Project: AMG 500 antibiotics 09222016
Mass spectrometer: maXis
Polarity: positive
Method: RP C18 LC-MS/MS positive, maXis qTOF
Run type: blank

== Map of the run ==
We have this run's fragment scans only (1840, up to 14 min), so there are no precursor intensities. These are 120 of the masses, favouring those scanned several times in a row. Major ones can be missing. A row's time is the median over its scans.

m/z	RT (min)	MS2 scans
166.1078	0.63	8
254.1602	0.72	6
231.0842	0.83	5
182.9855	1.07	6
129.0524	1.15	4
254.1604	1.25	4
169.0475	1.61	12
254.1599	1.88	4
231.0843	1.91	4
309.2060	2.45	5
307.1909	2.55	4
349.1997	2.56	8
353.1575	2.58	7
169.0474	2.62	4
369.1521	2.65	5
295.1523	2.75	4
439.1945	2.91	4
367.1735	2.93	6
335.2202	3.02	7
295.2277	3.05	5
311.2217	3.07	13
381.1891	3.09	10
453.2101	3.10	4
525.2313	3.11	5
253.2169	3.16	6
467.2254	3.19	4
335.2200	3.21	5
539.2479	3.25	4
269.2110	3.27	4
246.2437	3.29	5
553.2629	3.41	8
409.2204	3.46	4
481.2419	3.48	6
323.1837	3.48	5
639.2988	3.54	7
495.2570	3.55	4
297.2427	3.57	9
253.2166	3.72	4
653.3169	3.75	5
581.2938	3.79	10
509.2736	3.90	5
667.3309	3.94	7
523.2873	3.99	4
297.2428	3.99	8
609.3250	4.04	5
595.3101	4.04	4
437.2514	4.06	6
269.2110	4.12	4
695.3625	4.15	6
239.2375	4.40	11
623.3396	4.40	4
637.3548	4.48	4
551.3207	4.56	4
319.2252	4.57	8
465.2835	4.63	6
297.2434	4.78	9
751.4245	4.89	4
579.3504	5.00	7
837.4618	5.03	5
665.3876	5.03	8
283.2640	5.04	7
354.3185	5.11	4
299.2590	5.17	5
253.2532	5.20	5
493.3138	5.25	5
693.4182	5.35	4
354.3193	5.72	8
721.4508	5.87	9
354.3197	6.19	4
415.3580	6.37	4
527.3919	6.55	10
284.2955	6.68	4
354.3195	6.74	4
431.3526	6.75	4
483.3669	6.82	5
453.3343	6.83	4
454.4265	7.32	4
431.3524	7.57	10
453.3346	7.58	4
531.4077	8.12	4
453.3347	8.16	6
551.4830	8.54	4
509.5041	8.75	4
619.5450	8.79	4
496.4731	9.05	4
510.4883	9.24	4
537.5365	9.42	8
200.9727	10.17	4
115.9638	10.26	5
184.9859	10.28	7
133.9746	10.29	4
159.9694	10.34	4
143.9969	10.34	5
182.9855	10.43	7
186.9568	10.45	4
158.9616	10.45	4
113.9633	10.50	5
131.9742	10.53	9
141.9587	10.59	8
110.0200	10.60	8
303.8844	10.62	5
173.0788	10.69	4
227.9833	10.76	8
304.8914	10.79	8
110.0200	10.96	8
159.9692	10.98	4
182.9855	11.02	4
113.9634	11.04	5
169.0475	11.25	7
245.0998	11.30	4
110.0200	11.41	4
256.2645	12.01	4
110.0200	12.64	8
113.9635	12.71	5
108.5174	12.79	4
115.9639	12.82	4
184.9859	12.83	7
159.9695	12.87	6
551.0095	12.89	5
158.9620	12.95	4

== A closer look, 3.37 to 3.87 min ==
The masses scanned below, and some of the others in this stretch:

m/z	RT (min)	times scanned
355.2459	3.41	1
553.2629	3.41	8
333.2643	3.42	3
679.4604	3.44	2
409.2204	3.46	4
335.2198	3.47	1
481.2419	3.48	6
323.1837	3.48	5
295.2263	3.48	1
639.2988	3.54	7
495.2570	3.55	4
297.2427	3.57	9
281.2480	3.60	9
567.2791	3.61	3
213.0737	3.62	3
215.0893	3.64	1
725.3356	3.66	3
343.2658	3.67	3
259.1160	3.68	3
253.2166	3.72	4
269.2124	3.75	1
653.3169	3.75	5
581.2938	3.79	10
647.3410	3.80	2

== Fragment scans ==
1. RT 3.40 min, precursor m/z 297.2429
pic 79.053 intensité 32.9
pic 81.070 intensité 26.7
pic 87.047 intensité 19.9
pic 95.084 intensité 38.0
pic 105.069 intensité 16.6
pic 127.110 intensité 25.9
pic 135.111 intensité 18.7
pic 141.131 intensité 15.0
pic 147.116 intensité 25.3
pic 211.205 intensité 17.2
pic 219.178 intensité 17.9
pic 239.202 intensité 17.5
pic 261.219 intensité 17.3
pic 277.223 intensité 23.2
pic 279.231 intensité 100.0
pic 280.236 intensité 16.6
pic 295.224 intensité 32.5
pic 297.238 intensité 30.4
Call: Fragments: 279.231 C18H31O2+, 79.053 C6H7+. Ion formula C18H33O3+; adduct and structure open. Estimated probability 0.99.

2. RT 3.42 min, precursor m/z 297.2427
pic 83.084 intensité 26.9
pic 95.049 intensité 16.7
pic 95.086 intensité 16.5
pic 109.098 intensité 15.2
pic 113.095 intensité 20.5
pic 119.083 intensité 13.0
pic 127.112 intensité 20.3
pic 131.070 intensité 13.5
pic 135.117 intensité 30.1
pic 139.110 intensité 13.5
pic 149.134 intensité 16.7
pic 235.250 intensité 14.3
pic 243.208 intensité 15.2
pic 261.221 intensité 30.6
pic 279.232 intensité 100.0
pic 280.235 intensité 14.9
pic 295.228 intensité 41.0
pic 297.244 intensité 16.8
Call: Ion formula C18H33O3+; adduct and structure open. Estimated probability 1.00.

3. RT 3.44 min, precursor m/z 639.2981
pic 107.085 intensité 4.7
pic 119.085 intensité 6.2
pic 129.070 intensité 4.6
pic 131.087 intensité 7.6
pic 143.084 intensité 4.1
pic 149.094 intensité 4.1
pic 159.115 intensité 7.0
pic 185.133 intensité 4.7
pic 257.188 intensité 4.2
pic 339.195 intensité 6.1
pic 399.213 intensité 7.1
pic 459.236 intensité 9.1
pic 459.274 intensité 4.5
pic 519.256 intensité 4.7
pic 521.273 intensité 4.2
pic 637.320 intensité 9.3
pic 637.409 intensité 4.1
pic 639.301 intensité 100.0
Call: Precursor loses C6H12O6 to 459.236. Ion formula probably C30H48NaO13+. A better scan would help confirm this. Estimated probability 0.77.

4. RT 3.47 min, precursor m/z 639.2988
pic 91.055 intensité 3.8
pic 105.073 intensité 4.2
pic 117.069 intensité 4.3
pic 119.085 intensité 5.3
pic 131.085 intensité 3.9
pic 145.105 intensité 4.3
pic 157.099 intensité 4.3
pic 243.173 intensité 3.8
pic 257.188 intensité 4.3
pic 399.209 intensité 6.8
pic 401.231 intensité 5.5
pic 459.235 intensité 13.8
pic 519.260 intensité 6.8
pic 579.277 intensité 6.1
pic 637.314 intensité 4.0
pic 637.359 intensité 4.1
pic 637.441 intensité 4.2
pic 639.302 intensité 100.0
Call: Precursor loses C2H4O2 to 579.277, C6H12O6 to 459.235. Assigned product ions: 459.235 C24H36NaO7+, 257.188 C16H26NaO+, 119.085 C9H11+. Ion formula probably C30H48NaO13+. Estimated probability 0.57.

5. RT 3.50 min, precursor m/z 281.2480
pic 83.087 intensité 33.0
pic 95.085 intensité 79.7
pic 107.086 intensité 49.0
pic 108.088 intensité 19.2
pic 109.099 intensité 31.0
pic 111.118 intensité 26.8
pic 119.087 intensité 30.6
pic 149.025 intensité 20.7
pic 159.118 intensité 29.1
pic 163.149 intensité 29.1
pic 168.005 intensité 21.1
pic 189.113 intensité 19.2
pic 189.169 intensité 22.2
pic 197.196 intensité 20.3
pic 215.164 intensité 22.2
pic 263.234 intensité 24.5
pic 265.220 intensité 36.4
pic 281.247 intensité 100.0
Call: Ion formula C18H33O2+; adduct and structure open. Some main peaks are unassigned, so the spectrum may be mixed.

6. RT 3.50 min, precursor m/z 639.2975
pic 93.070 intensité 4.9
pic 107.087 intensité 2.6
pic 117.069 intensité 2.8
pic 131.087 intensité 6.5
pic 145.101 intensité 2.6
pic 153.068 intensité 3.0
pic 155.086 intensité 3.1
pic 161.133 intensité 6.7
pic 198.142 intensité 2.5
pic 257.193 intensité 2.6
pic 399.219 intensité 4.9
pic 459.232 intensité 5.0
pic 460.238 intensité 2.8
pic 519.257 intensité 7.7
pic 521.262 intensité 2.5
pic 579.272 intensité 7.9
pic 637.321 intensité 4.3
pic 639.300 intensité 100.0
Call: Precursor loses C6H12O6 to 459.232. Ion formula probably C30H48NaO13+. A better scan would help confirm this.

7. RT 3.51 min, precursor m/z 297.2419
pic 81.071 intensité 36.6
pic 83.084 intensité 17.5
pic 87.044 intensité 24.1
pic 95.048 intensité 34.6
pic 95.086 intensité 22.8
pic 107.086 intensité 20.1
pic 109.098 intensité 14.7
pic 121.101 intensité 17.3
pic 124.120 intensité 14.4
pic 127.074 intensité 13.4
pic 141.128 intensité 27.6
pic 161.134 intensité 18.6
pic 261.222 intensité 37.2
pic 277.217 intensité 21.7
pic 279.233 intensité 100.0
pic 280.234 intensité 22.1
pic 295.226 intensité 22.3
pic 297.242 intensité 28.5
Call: Ion formula C18H33O3+; adduct and structure open. Estimated probability 1.00.

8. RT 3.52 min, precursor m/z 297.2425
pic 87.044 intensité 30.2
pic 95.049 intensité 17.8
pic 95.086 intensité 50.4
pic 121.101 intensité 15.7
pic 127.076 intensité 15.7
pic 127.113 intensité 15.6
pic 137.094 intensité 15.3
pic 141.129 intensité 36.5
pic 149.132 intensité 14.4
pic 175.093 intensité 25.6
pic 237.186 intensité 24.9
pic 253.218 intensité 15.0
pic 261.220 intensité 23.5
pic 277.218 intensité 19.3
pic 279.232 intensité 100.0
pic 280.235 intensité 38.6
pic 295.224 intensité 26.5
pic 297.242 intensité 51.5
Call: Ion formula C18H33O3+; adduct and structure open. Estimated probability 0.99.

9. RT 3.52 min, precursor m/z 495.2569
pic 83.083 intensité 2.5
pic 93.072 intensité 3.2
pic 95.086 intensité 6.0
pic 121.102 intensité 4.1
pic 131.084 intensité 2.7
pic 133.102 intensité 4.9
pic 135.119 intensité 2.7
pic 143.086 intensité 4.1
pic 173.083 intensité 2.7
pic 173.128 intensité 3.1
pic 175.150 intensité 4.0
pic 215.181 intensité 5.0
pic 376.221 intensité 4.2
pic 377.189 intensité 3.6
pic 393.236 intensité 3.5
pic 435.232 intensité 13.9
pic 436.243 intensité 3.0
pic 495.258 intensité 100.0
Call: Ion formula probably C24H40NaO9+. A better scan would help confirm this.

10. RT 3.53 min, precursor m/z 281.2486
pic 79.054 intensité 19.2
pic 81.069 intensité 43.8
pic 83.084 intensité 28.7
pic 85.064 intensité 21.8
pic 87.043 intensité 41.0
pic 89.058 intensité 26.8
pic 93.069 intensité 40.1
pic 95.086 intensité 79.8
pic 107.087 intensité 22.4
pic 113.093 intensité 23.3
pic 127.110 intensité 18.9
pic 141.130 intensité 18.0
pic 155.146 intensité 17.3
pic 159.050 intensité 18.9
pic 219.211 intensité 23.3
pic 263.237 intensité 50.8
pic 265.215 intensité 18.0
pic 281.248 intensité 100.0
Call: Precursor loses H2O to 263.237. Ion formula C18H33O2+; adduct and structure open.

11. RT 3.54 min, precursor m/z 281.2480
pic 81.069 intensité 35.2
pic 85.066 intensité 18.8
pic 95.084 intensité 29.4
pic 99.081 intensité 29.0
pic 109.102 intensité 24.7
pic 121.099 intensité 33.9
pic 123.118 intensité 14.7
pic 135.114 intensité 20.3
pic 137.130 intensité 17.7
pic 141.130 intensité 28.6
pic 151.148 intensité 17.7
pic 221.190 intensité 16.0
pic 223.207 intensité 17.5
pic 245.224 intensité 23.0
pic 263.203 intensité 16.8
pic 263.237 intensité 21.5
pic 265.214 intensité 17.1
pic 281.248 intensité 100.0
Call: Precursor loses H2O to 263.237. Ion formula C18H33O2+; adduct and structure open. A better scan would help confirm this.

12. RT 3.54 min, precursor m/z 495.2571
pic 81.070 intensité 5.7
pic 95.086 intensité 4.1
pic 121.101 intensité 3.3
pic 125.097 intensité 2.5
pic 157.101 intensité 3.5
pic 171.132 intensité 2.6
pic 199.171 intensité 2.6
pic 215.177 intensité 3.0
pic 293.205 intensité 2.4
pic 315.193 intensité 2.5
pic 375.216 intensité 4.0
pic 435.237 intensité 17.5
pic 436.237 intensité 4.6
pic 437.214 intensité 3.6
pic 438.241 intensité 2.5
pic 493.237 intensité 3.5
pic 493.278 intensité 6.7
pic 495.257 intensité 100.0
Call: Precursor loses C2H4O2 to 435.237, C6H12O6 to 315.193. Peaks explained: 157.101 C12H13+, 95.086 C7H11+, 81.070 C6H9+. Ion formula probably C24H40NaO9+. Estimated probability 0.57.

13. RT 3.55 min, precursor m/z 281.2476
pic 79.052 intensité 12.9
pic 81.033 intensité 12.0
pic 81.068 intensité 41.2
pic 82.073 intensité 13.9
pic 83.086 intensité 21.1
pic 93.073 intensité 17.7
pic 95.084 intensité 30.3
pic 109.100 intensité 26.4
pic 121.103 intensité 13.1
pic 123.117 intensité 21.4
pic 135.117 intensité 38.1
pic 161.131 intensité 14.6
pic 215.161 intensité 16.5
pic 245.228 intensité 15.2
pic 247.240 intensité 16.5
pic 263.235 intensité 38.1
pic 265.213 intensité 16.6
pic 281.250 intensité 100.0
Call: By mass alone: 135.117 C10H15+, 123.117 C9H15+, 83.086 C6H11+. No formula scored well. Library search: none.

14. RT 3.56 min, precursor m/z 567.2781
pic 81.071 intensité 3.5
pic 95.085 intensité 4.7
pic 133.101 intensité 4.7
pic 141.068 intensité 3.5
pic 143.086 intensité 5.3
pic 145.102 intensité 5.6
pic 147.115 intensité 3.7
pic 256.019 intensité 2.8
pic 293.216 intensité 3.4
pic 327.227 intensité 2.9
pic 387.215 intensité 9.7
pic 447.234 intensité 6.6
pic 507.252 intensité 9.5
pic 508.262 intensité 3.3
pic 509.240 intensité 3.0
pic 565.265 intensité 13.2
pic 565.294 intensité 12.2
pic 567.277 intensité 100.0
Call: Precursor loses C6H12O6 to 387.215. Ion formula probably C27H44NaO11+.

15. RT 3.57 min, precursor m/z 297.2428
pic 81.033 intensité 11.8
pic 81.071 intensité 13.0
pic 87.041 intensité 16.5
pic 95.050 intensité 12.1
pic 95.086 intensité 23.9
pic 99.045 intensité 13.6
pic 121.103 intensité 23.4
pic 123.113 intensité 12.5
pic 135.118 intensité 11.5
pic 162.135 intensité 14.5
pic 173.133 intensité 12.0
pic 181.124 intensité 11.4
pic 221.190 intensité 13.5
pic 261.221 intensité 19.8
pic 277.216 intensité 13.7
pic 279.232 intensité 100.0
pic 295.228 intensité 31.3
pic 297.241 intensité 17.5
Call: Assigned ions: 279.232 C18H31O2+, 261.221 C18H29O+, 99.045 C5H7O2+, 95.086 C7H11+. Ion formula C18H33O3+; adduct and structure open. Estimated probability 0.99.

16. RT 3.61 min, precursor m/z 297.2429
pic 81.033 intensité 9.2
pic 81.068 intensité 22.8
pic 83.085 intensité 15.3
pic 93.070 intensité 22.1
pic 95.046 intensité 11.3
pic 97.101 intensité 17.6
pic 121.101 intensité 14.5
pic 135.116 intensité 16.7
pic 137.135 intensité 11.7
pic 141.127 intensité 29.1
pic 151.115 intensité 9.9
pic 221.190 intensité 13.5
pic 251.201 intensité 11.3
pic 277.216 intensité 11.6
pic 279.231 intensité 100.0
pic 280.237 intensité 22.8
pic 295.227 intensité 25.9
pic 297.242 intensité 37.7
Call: Fragment formulas: 279.231 C18H31O2+, 141.127 C9H17O+. Ion formula C18H33O3+; adduct and structure open. Estimated probability 1.00.

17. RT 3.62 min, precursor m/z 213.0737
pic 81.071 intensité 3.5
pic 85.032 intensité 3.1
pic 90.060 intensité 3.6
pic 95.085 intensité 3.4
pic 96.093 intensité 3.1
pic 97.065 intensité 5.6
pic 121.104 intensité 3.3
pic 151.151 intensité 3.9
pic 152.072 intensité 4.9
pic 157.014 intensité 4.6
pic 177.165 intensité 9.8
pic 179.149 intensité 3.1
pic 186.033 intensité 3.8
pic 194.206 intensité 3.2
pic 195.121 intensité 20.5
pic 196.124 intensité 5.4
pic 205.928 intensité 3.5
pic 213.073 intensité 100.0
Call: By mass alone: 97.065 C6H9O+, 95.085 C7H11+, 81.071 C6H9+. No formula scored well. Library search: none.

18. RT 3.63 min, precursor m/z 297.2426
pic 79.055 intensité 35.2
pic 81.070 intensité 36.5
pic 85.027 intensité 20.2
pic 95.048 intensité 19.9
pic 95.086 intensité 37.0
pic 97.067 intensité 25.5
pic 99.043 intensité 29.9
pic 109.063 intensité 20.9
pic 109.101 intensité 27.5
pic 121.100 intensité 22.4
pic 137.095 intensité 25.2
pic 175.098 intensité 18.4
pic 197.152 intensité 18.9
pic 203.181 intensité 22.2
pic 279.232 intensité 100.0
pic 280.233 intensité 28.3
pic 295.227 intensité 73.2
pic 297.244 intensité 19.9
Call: Ion formula C18H33O3+; adduct and structure open. Estimated probability 1.00.

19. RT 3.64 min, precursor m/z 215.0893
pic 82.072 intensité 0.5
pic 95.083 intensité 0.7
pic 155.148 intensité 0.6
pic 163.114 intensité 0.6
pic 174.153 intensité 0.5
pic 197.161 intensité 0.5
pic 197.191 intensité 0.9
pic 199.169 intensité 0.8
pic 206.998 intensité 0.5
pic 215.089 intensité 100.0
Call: Ion formula probably C8H16NaO5+. This ion alone may not settle the call.

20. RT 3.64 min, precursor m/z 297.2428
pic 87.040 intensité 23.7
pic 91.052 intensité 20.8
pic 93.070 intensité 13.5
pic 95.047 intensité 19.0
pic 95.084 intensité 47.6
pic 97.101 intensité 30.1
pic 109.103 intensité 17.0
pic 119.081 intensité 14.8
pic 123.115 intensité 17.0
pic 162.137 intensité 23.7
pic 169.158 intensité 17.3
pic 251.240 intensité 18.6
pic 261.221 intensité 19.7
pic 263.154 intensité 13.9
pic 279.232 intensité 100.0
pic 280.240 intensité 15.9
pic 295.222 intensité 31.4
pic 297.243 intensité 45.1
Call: Precursor loses H2O to 279.232, 2 H2O to 261.221. Ion formula C18H33O3+; adduct and structure open.

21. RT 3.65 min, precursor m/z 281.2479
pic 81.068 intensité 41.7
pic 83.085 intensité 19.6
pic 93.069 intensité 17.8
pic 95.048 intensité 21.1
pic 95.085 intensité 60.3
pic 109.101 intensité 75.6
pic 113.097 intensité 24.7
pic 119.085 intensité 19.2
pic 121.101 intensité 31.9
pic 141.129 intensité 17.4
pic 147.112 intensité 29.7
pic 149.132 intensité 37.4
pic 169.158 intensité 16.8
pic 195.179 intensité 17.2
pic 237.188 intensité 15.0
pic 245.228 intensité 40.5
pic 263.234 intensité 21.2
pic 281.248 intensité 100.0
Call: Precursor loses 2 H2O to 245.228. Assigned ions: 109.101 C8H13+, 95.085 C7H11+. Ion formula C18H33O2+; adduct and structure open.

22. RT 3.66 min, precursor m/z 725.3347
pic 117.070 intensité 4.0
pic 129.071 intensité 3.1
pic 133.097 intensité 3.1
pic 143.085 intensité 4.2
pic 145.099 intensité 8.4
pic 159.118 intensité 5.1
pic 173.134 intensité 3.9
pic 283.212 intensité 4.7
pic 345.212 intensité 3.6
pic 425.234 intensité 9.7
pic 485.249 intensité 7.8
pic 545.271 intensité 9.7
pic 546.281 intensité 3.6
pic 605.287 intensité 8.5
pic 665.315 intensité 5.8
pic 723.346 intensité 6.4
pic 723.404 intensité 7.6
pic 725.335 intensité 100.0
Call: Precursor loses C2H4O2 to 665.315, C6H12O6 to 545.271. Ion formula probably C34H54NaO15+. A better scan would help confirm this.

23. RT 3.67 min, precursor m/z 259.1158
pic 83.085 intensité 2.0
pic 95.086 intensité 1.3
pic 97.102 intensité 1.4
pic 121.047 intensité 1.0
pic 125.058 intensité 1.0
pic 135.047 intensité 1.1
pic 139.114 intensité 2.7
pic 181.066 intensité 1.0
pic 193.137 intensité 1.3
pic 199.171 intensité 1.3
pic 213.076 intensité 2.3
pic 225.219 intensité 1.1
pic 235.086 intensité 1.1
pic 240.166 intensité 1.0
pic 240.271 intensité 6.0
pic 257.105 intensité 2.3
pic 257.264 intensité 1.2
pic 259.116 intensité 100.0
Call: By mass alone: 97.102 C7H13+, 95.086 C7H11+, 83.085 C6H11+. No formula scored well. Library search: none.

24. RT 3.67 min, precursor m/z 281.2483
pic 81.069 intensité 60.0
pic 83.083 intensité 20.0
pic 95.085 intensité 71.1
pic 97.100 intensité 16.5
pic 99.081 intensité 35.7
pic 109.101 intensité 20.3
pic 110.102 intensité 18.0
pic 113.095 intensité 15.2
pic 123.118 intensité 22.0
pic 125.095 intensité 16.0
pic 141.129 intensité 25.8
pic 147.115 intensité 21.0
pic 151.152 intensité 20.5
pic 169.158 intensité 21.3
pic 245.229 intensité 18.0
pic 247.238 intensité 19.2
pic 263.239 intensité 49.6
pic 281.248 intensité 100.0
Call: Ion formula C18H33O2+; adduct and structure open. A better scan would help confirm this.

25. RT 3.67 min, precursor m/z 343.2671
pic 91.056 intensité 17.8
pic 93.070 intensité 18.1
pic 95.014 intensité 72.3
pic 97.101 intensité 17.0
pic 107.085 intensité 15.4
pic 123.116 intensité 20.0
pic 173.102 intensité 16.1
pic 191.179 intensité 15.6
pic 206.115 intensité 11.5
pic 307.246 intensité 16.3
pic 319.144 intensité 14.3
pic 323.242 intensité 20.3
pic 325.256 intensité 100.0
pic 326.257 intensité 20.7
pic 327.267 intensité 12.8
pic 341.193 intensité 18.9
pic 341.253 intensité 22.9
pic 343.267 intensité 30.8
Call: Precursor loses H2O to 325.256, 2 H2O to 307.246. By mass alone: 173.102 C6H13N4O2+, 123.116 C9H15+, 107.085 C8H11+, 97.101 C7H13+, 93.070 C7H9+. No formula scored well. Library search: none.

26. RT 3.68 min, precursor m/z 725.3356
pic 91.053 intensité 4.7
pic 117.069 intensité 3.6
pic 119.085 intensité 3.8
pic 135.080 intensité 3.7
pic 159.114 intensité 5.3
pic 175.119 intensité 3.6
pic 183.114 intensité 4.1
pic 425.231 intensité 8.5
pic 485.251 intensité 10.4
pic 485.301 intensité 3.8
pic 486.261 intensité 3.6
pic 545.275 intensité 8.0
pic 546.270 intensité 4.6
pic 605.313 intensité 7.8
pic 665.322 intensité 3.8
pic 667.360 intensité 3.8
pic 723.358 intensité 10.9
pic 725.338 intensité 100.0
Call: Precursor loses C6H12O6 to 545.275. Ion formula probably C34H54NaO15+. A better scan would help confirm this. Estimated probability 0.75.

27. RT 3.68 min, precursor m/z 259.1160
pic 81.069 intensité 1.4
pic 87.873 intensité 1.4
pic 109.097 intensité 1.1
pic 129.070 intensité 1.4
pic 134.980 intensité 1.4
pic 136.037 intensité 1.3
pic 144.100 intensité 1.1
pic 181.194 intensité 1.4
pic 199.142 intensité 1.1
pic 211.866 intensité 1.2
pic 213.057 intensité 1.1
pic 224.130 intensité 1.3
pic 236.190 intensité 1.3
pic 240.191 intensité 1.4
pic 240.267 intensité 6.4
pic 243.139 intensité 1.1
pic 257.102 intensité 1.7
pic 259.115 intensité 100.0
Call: By mass alone: 129.070 C10H9+, 81.069 C6H9+. No formula scored well. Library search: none.

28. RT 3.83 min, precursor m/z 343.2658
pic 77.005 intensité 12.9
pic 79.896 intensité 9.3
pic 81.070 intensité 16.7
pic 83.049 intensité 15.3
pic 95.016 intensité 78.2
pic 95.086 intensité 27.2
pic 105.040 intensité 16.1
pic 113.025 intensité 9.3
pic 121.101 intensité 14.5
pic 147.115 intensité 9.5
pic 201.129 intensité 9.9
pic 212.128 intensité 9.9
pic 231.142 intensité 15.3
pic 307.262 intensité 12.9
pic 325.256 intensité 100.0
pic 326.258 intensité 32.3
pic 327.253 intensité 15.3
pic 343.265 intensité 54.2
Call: Precursor loses H2O to 325.256. By mass alone: 121.101 C9H13+, 95.086 C7H11+, 81.070 C6H9+. No formula scored well. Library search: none.

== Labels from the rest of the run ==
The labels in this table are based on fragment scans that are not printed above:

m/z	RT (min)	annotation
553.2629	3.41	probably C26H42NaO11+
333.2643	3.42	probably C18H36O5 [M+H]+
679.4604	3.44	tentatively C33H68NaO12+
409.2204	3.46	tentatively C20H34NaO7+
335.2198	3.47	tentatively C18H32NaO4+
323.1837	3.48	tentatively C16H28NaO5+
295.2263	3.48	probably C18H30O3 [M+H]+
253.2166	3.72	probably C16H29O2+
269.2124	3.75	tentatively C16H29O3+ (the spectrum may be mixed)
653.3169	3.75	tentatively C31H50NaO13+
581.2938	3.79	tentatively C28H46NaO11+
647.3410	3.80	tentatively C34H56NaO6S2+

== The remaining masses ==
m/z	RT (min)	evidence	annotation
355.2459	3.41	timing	probably [M+Na]+ of the molecule that gives 333.2643 (C18H36O5)
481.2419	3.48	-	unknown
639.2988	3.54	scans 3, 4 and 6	tentatively C30H48NaO13+
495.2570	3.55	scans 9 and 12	tentatively C24H40NaO9+
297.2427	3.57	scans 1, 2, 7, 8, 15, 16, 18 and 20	C18H33O3+
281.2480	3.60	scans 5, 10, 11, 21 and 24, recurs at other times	probably C18H33O2+ (the spectrum may be mixed) (perhaps background, or a peak's tail)
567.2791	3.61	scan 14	tentatively C27H44NaO11+
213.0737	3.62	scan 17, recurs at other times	unknown (perhaps background, or a peak's tail)
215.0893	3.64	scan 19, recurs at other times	tentatively C8H16NaO5+ (perhaps background, or a peak's tail)
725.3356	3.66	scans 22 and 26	tentatively C34H54NaO15+
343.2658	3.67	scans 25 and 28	unknown
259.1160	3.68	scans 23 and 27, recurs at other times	unknown (perhaps background, or a peak's tail)

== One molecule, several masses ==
- At 3.42 min, 2 masses probably come from one molecule, C18H36O5: 333.2643 [M+H]+ and 355.2459 [M+Na]+.